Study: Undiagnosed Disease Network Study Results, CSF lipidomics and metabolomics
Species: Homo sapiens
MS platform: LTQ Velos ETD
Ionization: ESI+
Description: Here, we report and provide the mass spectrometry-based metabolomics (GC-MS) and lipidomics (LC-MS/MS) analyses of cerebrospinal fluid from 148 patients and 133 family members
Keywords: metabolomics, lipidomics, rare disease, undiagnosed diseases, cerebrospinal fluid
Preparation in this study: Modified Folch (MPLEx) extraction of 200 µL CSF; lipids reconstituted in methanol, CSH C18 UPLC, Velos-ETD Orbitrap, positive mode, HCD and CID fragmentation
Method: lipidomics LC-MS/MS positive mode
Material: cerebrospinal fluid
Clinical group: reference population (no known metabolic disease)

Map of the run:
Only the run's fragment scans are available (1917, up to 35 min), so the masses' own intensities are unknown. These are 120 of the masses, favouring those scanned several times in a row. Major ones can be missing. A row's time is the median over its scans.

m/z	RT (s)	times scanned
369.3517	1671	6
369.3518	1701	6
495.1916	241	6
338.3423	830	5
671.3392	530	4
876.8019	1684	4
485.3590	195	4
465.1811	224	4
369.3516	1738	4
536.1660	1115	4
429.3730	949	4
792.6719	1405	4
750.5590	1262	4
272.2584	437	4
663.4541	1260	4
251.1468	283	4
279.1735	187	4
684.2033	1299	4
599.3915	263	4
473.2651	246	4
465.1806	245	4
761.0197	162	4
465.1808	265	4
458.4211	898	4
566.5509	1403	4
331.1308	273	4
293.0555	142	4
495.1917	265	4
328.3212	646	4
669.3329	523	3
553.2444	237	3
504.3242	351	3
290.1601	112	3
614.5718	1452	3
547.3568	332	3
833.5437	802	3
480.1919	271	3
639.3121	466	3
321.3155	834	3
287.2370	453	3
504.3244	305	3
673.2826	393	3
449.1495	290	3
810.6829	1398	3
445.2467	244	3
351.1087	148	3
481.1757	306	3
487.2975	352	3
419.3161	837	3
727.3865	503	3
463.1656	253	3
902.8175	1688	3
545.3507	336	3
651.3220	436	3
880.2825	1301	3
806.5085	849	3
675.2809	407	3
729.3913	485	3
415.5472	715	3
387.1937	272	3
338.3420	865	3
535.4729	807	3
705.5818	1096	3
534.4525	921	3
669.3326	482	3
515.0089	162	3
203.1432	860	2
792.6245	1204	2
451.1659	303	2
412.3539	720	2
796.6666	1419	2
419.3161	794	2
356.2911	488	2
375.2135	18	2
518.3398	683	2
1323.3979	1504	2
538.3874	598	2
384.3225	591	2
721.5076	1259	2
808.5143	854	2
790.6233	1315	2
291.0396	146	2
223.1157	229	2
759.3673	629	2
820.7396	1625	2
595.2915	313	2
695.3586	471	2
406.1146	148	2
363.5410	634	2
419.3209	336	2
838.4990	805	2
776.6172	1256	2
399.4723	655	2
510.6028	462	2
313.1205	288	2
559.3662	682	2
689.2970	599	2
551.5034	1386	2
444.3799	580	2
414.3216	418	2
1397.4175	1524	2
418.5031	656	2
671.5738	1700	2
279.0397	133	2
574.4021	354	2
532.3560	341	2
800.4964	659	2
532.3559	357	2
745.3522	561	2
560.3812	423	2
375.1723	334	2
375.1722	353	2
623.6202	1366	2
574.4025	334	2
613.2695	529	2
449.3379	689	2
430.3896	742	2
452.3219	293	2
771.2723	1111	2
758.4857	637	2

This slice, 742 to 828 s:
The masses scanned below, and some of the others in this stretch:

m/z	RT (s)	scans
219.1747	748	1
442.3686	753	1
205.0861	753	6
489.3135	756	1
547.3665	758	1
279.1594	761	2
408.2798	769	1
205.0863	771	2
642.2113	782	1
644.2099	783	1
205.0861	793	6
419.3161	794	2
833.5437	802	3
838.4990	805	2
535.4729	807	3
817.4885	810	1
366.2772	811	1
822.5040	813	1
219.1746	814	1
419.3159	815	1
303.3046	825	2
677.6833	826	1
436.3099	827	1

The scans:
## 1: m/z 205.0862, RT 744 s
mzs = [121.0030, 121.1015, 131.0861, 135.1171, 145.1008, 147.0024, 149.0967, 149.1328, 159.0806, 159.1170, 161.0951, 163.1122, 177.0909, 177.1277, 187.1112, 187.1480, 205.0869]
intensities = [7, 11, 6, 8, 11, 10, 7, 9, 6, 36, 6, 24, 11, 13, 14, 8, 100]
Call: Best ion formula, uncertain: C12H13O3+. A better scan would help confirm this.

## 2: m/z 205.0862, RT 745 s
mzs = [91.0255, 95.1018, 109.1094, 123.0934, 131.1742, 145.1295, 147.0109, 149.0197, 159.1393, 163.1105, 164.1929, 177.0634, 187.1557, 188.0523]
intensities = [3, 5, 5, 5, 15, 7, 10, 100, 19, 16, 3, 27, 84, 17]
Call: Best ion formula, uncertain: C12H13O3+. A better scan would help confirm this. Much of the strong signal is not assigned to this ion.

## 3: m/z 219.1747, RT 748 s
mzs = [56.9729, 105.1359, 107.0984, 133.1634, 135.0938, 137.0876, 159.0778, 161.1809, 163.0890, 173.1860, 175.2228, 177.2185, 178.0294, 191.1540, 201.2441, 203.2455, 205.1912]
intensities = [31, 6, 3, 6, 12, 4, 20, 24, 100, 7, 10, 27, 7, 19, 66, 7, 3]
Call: Best ion formula, uncertain: C15H23O+. A better scan would help confirm this.

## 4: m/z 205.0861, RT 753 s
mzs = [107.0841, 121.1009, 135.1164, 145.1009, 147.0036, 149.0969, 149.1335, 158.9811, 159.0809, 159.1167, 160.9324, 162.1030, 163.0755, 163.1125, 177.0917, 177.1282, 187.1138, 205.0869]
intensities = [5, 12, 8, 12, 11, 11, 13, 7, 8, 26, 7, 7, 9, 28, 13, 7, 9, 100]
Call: Best ion formula, uncertain: C12H13O3+. A better scan would help confirm this.

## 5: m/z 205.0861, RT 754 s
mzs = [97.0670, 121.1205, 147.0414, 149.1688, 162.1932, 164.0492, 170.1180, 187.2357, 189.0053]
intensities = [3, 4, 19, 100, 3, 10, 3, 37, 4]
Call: Best ion formula, uncertain: C12H13O3+. A better scan would help confirm this. Much of the strong signal is not assigned to this ion.

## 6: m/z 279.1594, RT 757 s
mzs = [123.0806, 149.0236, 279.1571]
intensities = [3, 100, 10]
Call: [M+H]+ of C16H22O4; a weak lead is Dibutyl phthalate, CCCCOC(=O)c1ccccc1C(=O)OCCCC or something close to it. (p = 0.52). Likely class: Benzene and substituted derivatives.
Assigned peaks:
149.0236 C8H5O3+
279.1571 C16H23O4+ (precursor)

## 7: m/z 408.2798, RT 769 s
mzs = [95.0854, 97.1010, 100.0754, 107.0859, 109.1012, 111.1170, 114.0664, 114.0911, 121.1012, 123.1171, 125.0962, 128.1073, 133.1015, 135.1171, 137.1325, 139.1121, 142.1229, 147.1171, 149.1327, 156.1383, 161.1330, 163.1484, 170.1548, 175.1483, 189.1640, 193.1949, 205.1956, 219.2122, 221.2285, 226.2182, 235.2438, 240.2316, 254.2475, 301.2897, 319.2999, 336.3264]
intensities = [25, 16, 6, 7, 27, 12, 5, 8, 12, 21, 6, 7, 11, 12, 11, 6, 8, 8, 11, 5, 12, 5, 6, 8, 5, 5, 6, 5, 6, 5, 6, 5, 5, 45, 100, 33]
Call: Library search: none. No formula scored well. Small ions: 170.1548 C10H20NO+, 161.1330 C12H17+, 149.1327 C11H17+, 147.1171 C11H15+, 142.1229 C8H16NO+, 139.1121 C9H15O+, 137.1325 C10H17+, 135.1171 C10H15+, 133.1015 C10H13+, 128.1073 C7H14NO+, 125.0962 C8H13O+, 123.1171 C9H15+, 121.1012 C9H13+, 114.0664 C4H8N3O+, 111.1170 C8H15+, 109.1012 C8H13+, 107.0859 C8H11+, 97.1010 C7H13+, 95.0854 C7H11+.

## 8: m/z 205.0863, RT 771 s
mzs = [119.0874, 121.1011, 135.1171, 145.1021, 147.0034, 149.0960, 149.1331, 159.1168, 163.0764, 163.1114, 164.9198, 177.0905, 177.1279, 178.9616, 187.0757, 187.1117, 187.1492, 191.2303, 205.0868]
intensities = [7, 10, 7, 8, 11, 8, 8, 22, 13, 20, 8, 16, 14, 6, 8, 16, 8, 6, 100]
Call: Best ion formula, uncertain: C12H13O3+. A better scan would help confirm this.

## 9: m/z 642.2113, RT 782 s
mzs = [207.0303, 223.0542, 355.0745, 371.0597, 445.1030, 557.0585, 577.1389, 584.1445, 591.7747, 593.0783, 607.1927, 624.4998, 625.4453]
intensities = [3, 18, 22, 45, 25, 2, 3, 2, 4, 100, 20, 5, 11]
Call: Likely siloxane background ion. A better scan would help confirm this. (p = 0.93)

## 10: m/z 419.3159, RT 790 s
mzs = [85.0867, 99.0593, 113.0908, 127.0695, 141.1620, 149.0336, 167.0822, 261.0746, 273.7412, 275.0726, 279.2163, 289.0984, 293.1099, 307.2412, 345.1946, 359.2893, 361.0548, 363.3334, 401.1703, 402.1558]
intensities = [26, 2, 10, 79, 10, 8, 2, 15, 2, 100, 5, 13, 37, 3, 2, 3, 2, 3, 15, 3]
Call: The ion is C26H43O4+. A better scan would help confirm this. Much of the strong signal is not assigned to this ion.

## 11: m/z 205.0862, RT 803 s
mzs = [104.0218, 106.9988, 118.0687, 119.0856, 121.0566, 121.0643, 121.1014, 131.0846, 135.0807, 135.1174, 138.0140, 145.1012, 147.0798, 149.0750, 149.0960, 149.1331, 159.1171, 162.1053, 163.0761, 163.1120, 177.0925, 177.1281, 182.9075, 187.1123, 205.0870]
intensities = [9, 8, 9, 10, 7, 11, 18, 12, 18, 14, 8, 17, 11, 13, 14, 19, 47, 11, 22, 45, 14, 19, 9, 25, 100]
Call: Best ion formula, uncertain: C12H13O3+. A better scan would help confirm this.

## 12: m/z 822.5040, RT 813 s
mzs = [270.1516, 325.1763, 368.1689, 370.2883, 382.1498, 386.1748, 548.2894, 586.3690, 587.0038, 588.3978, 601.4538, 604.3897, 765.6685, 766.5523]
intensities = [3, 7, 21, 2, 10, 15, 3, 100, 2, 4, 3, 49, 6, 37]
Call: Best ion formula, uncertain: C48H69N3NaO7+. A better scan would help confirm this.

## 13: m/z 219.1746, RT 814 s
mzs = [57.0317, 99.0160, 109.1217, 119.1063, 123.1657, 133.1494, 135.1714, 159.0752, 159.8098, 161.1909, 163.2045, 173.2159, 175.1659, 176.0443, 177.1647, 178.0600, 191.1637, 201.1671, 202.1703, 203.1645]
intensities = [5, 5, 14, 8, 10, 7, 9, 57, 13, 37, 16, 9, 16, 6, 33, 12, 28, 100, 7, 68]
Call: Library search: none. No formula scored well. Mass differences fit C2H2O to 177.1647.

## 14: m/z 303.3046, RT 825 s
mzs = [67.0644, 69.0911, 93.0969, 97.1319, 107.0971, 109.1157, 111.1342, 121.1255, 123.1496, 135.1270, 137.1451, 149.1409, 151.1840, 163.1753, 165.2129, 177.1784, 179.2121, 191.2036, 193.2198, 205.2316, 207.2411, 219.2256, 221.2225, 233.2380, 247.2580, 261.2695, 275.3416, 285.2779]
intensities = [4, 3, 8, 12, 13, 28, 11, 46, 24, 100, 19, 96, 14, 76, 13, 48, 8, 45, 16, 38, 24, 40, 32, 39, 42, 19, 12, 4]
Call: The ion is C22H39+. A better scan would help confirm this.

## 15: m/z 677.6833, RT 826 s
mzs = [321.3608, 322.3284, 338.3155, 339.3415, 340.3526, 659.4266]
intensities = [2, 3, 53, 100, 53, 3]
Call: Best ion formula, uncertain: C44H87N2O2+. The selected precursor is its M+2 isotope peak.

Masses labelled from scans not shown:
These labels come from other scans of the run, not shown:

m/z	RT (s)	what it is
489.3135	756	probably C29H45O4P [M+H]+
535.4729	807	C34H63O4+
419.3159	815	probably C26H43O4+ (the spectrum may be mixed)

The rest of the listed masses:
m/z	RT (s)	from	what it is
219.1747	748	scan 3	tentatively C15H23O+
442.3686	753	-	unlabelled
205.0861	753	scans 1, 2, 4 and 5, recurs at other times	tentatively C12H13O3+ (perhaps background, or a peak's tail)
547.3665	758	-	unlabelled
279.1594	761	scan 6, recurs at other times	tentatively Dibutyl phthalate or an isomer, C16H22O4 [M+H]+, usually a lab contaminant (perhaps background, or a peak's tail)
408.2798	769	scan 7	unlabelled
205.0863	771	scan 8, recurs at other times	tentatively C12H13O3+ (perhaps background, or a peak's tail)
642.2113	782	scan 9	probably a siloxane background ion
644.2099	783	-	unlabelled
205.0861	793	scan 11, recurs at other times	tentatively C12H13O3+ (perhaps background, or a peak's tail)
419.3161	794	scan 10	probably C26H43O4+ (the spectrum may be mixed)
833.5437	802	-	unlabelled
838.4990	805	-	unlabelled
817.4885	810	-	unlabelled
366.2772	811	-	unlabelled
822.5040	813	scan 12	tentatively C48H69N3NaO7+
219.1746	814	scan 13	unlabelled
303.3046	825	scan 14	probably C22H39+
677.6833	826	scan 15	perhaps an isotope peak of C44H87N2O2+
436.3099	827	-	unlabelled